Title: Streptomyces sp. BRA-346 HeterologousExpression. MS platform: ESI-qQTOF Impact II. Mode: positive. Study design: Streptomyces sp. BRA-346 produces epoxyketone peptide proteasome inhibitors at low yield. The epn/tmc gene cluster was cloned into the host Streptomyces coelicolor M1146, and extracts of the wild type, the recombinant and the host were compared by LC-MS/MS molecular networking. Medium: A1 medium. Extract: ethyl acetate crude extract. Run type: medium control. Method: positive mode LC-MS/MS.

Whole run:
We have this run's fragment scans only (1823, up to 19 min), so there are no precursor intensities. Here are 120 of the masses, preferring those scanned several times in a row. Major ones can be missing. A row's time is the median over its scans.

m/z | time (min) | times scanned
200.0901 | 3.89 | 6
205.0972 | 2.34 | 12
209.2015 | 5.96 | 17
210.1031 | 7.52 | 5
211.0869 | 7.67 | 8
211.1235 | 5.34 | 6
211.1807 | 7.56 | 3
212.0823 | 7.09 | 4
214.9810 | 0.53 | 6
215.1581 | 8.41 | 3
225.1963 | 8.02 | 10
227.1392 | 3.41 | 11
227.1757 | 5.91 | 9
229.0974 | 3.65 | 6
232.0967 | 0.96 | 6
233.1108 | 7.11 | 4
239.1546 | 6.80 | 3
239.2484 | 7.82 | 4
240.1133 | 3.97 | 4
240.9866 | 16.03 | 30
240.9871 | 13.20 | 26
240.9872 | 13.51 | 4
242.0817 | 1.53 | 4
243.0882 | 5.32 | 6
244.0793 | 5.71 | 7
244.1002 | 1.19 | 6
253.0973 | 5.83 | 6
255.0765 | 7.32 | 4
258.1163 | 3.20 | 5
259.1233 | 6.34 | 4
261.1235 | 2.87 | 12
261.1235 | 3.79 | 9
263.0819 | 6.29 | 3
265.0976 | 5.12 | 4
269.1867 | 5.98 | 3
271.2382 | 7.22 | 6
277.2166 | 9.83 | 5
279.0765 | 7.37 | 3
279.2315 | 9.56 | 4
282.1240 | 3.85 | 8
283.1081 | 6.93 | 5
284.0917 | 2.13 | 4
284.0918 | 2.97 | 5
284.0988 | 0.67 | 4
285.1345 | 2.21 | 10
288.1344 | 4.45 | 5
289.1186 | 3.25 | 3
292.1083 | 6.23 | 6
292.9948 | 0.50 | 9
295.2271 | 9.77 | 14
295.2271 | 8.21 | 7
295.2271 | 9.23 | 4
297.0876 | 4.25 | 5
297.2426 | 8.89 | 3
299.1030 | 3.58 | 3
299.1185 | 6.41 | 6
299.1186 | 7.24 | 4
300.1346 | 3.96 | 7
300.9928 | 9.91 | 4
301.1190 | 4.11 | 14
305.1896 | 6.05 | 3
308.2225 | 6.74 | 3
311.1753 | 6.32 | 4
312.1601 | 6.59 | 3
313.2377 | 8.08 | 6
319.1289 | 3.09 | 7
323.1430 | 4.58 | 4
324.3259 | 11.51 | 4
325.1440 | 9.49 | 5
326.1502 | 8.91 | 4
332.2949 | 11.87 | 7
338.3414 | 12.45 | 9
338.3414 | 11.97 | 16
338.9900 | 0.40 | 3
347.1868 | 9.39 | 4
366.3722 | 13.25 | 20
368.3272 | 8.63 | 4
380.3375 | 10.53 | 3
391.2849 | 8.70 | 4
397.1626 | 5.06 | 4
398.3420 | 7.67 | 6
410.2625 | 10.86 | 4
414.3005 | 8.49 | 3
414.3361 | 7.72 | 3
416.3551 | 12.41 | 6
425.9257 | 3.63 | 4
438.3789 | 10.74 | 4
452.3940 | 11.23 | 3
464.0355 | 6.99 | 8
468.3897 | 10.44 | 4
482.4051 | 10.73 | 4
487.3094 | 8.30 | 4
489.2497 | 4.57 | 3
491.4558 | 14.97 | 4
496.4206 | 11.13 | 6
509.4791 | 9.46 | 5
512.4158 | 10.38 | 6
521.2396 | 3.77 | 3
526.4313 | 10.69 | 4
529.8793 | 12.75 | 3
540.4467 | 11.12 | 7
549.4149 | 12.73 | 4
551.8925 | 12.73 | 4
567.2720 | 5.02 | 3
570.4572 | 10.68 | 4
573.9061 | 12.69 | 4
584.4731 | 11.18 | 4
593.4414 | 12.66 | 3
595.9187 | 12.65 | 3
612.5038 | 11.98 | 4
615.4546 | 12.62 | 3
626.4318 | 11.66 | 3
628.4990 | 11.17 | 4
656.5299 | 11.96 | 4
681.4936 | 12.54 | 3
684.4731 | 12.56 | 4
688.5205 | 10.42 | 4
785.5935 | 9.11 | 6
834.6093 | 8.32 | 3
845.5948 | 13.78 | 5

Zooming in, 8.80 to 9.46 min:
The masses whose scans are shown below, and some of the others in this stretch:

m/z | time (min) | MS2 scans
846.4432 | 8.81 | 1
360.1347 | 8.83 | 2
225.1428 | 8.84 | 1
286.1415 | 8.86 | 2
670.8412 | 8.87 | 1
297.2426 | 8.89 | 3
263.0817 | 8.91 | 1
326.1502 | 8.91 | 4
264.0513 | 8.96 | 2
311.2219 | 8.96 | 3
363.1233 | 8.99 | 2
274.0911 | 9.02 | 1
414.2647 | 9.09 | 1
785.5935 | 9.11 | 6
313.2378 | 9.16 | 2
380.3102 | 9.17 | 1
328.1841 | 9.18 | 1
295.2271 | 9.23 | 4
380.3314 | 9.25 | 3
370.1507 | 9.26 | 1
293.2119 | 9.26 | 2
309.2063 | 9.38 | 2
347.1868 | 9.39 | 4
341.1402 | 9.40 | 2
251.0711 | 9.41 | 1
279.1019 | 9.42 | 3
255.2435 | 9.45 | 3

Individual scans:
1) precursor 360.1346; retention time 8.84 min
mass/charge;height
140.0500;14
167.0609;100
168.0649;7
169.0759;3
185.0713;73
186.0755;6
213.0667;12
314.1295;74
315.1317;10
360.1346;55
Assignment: Composition C21H18N3O3+; not identified further.
Fragment ions:
- 140.0500 C10H6N+
- 167.0609 C11H7N2+
- 185.0713 C11H9N2O+
- 213.0667 C12H9N2O2+
- 314.1295 C20H16N3O+ (CH2O2 lost)
- 360.1346 C21H18N3O3+ precursor

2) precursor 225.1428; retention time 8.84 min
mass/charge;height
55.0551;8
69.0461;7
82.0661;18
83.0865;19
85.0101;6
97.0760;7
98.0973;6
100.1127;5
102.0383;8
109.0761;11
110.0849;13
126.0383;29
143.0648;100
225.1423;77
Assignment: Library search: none. Candidate ion formulas, none certain: C12H21N2S+ 0.47. Small ions: 109.0761 C6H9N2+, 100.1127 C6H14N+, 98.0973 C6H12N+, 97.0760 C5H9N2+, 83.0865 C6H11+, 82.0661 C5H8N+, 55.0551 C4H7+.

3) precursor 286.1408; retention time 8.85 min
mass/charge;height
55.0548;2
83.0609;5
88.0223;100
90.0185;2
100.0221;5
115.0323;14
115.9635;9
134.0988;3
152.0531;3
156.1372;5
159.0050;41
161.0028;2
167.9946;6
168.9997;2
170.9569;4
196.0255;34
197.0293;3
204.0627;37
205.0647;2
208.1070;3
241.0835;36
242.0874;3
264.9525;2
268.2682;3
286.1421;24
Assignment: C13H24N3S2+; most likely C13H23N3S2 as [M+H]+. No structure assigned.
Fragment ions:
- 83.0609 C4H7N2+
- 88.0223 C3H6NS+
- 100.0221 C4H6NS+
- 115.0323 C4H7N2S+
- 115.9635 C3H2NS2+
- 159.0050 C5H7N2S2+
- 204.0627 C7H14N3S2+ (C6H10 lost)
- 241.0835 C11H17N2S2+ (C2H7N lost)
- 286.1421 C13H24N3S2+ precursor
Chance of each structure for C13H23N3S2 [M+H]+:
- CN(C)C(=S)C(=NC1CCCCC1)C(=S)N(C)C (in silico), p=0.19
- not listed, p=0.81

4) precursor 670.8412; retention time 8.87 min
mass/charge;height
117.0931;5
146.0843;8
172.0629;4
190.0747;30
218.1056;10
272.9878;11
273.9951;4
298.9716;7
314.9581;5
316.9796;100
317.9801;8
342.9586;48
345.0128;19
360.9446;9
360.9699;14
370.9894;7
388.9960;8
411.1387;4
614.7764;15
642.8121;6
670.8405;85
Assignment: Reads as inorganic or metal-containing ion.

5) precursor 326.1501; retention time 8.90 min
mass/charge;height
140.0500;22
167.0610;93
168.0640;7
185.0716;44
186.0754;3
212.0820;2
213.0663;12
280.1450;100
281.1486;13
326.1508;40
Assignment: C18H20N3O3+; most likely C18H19N3O3 as [M+H]+. No structure assigned.
Fragment ions:
- 140.0500 C10H6N+
- 167.0610 C11H7N2+
- 185.0716 C11H9N2O+
- 213.0663 C12H9N2O2+
- 280.1450 C17H18N3O+ (CH2O2 lost)
- 326.1508 C18H20N3O3+ precursor
Chance of each structure for C18H19N3O3 [M+H]+:
- CCC(C)C(NC(=O)c1cc2c(cn1)[nH]c1ccccc12)C(=O)O, p=0.12
- CCC(C)C(NC(=O)c1nccc2c1[nH]c1ccccc12)C(=O)O (in silico), p=0.09
- CC(C)CC(NC(=O)c1cc2c(cn1)[nH]c1ccccc12)C(=O)O, p=0.05
- not listed, p=0.74

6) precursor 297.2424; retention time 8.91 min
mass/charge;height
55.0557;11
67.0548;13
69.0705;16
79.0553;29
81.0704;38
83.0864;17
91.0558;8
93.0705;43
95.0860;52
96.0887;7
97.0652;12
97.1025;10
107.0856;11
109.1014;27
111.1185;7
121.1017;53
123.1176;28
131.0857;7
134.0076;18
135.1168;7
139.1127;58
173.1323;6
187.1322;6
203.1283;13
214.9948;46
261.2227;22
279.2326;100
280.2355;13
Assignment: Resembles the [M+H-2H2O]+ spectrum of FA 18:2;O3 (m/z 293.2111); the precursor differs by +H4. (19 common, 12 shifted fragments) That gives C18H33O3+. Treat the relationship as a lead only.
Fragment ions:
- 67.0548 C5H7+
- 69.0705 C5H9+
- 79.0553 C6H7+
- 81.0704 C6H9+
- 83.0864 C6H11+
- 93.0705 C7H9+
- 95.0860 C7H11+
- 97.0652 C6H9O+
- 97.1025 C7H13+
- 107.0856 C8H11+
- 109.1014 C8H13+
- 121.1017 C9H13+
- 123.1176 C9H15+
- 131.0857 C10H11+
- 135.1168 C10H15+
- 139.1127 C9H15O+
- 261.2227 C18H29O+ (2 H2O lost)
- 279.2326 C18H31O2+ (H2O lost)

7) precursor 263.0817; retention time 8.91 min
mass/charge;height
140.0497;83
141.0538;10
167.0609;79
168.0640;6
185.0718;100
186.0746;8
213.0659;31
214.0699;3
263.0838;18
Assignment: Composition C16H11N2O2+; not identified further.
Fragment ions:
- 140.0497 C10H6N+
- 167.0609 C11H7N2+ (C5H4O2 lost)
- 213.0659 C12H9N2O2+ (C4H2 lost)
- 263.0838 C16H11N2O2+ precursor

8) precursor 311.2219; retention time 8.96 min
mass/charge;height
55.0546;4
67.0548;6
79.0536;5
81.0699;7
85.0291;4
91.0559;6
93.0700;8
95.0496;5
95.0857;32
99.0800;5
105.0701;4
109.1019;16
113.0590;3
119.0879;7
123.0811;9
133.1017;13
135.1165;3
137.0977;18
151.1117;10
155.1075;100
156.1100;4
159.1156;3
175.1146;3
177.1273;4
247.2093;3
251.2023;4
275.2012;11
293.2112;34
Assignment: Composition C18H31O4+; not identified further.
Fragment ions:
- 67.0548 C5H7+
- 81.0699 C6H9+
- 93.0700 C7H9+
- 95.0496 C6H7O+
- 95.0857 C7H11+
- 99.0800 C6H11O+
- 109.1019 C8H13+
- 123.0811 C8H11O+
- 133.1017 C10H13+
- 151.1117 C10H15O+
- 155.1075 C9H15O2+
- 177.1273 C12H17O+
- 251.2023 C16H27O2+ (C2H4O2 lost)
- 275.2012 C18H27O2+ (2 H2O lost)
- 293.2112 C18H29O3+ (H2O lost)

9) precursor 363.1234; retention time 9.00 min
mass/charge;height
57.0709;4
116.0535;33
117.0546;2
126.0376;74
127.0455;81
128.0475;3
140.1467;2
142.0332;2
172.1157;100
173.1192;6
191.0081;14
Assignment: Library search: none. No confident formula.

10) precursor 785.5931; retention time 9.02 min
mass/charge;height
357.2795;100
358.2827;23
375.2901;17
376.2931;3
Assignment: Composition C48H81O8+; not identified further.
Fragment ions:
- 357.2795 C24H37O2+
- 375.2901 C24H39O3+

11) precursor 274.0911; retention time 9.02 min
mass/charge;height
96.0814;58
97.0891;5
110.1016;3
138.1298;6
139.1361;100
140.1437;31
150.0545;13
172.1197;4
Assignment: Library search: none. No confident formula. Small ions: 96.0814 C6H10N+.

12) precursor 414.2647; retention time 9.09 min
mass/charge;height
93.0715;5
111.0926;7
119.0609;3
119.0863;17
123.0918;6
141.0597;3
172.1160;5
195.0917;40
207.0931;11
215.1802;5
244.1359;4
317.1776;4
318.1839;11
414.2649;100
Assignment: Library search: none. No confident formula. Small ions: 123.0918 C7H11N2+, 119.0863 C9H11+, 119.0609 C7H7N2+, 111.0926 C6H11N2+.

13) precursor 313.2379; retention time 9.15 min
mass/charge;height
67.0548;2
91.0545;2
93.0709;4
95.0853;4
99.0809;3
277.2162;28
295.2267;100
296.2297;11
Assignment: C18H33O4+; most likely C18H32O4 as [M+H]+. No structure assigned.

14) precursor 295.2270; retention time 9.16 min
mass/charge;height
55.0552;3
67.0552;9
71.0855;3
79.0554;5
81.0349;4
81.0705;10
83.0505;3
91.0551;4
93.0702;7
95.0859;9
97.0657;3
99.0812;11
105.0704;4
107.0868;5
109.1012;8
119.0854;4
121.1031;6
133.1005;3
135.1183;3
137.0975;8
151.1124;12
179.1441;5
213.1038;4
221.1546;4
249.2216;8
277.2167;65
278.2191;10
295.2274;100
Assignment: Elutes with scan 13, and together they fit one molecule, C18H32O4, as [M+H]+ there and [M+H-H2O]+ here. So this ion is probably C18H31O3+.
Fragment ions:
- 55.0552 C4H7+
- 67.0552 C5H7+
- 71.0855 C5H11+
- 79.0554 C6H7+
- 81.0705 C6H9+
- 83.0505 C5H7O+
- 91.0551 C7H7+
- 93.0702 C7H9+
- 95.0859 C7H11+
- 97.0657 C6H9O+
- 99.0812 C6H11O+
- 105.0704 C8H9+
- 107.0868 C8H11+
- 109.1012 C8H13+
- 119.0854 C9H11+
- 135.1183 C10H15+
- 137.0975 C9H13O+
- 151.1124 C10H15O+
- 179.1441 C12H19O+
- 221.1546 C14H21O2+ (C4H10O lost)
- 249.2216 C17H29O+ (CH2O2 lost)
- 277.2167 C18H29O2+ (H2O lost)
- 295.2274 C18H31O3+ precursor

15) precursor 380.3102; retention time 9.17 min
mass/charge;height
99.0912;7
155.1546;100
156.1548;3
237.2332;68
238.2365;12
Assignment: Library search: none. Candidate ion formulas, none certain: C22H42N3S+ 0.14. Small ions: 155.1546 C9H19N2+.

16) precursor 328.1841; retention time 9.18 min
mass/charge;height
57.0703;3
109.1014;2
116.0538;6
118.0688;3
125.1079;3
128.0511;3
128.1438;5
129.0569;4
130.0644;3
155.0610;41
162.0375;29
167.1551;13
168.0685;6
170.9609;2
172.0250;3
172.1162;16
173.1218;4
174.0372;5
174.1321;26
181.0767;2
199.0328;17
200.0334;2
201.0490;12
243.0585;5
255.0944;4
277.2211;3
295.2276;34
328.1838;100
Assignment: C19H26N3S+; most likely C19H25N3S as [M+H]+. No structure assigned.
Fragment ions:
- 57.0703 C4H9+
- 109.1014 C8H13+
- 116.0538 C5H10NS+
- 118.0688 C5H12NS+
- 125.1079 C7H13N2+
- 128.1438 C8H18N+
- 155.0610 C10H7N2+
- 162.0375 C9H8NS+
- 167.1551 C10H19N2+
- 168.0685 C11H8N2+•
- 172.1162 C9H18NS+
- 174.0372 C10H8NS+
- 174.1321 C9H20NS+
- 181.0767 C12H9N2+
- 199.0328 C11H7N2S+
- 201.0490 C11H9N2S+
- 328.1838 C19H26N3S+ precursor

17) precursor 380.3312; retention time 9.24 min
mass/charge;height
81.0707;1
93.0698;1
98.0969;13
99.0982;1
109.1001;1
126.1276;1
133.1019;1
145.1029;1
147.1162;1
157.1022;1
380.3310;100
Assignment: C27H42N+; most likely C27H41N as [M+H]+. No structure assigned.
Fragment ions:
- 81.0707 C6H9+
- 93.0698 C7H9+
- 98.0969 C6H12N+
- 126.1276 C8H16N+
- 133.1019 C10H13+
- 157.1022 C12H13+
- 380.3310 C27H42N+ precursor
Chance of each structure for C27H41N [M+H]+:
- Solanidiene, CC1CCC2C(C)C3C(CC4C5CC=C6C=CCCC6(C)C5CCC43C)N2C1, p=0.34
- not listed, p=0.66

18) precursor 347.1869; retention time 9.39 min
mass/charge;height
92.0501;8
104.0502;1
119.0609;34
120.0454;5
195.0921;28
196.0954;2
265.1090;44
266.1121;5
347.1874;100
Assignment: C21H23N4O+; most likely C21H22N4O as [M+H]+. No structure assigned.
Fragment ions:
- 92.0501 C6H6N+
- 119.0609 C7H7N2+
- 120.0454 C7H6NO+
- 195.0921 C13H11N2+
- 265.1090 C15H13N4O+ (C6H10 lost)
- 347.1874 C21H23N4O+ precursor

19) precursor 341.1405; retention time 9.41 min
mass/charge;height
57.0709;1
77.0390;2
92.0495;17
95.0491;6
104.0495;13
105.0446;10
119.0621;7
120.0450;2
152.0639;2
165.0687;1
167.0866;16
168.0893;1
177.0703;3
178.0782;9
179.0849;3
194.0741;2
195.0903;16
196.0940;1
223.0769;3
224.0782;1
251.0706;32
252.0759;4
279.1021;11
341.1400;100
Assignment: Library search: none. No confident formula. Small ions: 105.0446 C6H5N2+, 104.0495 C7H6N+, 92.0495 C6H6N+.

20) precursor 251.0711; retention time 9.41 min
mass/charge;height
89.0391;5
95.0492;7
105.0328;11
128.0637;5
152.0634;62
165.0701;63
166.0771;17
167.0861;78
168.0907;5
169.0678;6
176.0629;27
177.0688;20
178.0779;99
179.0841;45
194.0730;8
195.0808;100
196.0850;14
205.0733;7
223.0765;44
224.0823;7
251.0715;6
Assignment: C16H11O3+; most likely C16H10O3 as [M+H]+. No structure assigned.
Fragment ions:
- 89.0391 C7H5+
- 152.0634 C12H8+•
- 165.0701 C13H9+ (C3H2O3 lost)
- 167.0861 C13H11+ (C3O3 lost)
- 176.0629 C14H8+•
- 178.0779 C14H10+•
- 195.0808 C14H11O+ (C2O2 lost)
- 223.0765 C15H11O2+ (CO lost)
- 251.0715 C16H11O3+ precursor
Chance of each structure for C16H10O3 [M+H]+:
- 2-oxo-3-phenylchromene-6-carbaldehyde, O=Cc1ccc2oc(=O)c(-c3ccccc3)cc2c1, p=0.12
- 2-oxo-3-phenylchromene-7-carbaldehyde, O=Cc1ccc2cc(-c3ccccc3)c(=O)oc2c1, p=0.07
- 4-(2-oxochromen-3-yl)benzaldehyde, O=Cc1ccc(-c2cc3ccccc3oc2=O)cc1, p=0.06
- 2-oxo-3-phenylchromene-4-carbaldehyde, O=Cc1c(-c2ccccc2)c(=O)oc2ccccc12, p=0.05
- 2,3-Diphenylmaleic anhydride, O=C1OC(=O)C(c2ccccc2)=C1c1ccccc1, p=0.04
- not listed, p=0.66

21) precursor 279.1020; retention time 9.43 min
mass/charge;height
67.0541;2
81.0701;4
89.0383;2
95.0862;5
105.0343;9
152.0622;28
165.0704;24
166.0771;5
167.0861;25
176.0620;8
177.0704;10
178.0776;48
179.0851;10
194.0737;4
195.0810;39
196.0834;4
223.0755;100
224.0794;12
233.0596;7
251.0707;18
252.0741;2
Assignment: Composition C18H15O3+; not identified further.
Fragment ions:
- 105.0343 C7H5O+
- 152.0622 C12H8+•
- 165.0704 C13H9+
- 167.0861 C13H11+
- 177.0704 C14H9+
- 178.0776 C14H10+•
- 195.0810 C14H11O+ (C4H4O2 lost)
- 223.0755 C15H11O2+ (C3H4O lost)
- 251.0707 C16H11O3+ (C2H4 lost)

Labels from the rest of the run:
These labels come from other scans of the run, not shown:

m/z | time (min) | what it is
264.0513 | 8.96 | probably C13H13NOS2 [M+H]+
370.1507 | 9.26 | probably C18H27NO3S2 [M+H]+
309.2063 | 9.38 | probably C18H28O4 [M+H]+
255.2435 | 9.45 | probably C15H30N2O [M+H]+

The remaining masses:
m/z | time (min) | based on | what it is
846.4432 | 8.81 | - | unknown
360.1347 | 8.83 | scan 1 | C21H18N3O3+
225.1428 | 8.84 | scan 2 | unknown
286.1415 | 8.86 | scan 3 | probably C13H23N3S2 [M+H]+
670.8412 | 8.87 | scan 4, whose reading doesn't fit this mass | unknown
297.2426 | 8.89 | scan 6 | C18H33O3+
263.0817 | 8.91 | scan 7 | C16H11N2O2+
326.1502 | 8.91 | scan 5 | probably C18H19N3O3 [M+H]+
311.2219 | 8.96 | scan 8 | C18H31O4+
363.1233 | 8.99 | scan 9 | unknown
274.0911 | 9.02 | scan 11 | unknown
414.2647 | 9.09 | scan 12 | unknown
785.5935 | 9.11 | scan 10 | C48H81O8+
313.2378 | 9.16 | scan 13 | probably C18H32O4 [M+H]+
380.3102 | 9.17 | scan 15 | unknown
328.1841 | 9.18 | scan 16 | probably C19H25N3S [M+H]+
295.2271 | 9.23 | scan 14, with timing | probably [M+H-H2O]+ of the molecule that gives 313.2378 (C18H32O4)
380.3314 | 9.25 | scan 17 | probably C27H41N [M+H]+
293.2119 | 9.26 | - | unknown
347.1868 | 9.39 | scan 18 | probably C21H22N4O [M+H]+
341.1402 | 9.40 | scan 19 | unknown
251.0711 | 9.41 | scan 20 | probably C16H10O3 [M+H]+
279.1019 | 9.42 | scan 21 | C18H15O3+

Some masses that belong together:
- At 9.16 min, 2 masses probably come from one molecule, C18H32O4: 313.2378 [M+H]+ and 295.2271 [M+H-H2O]+.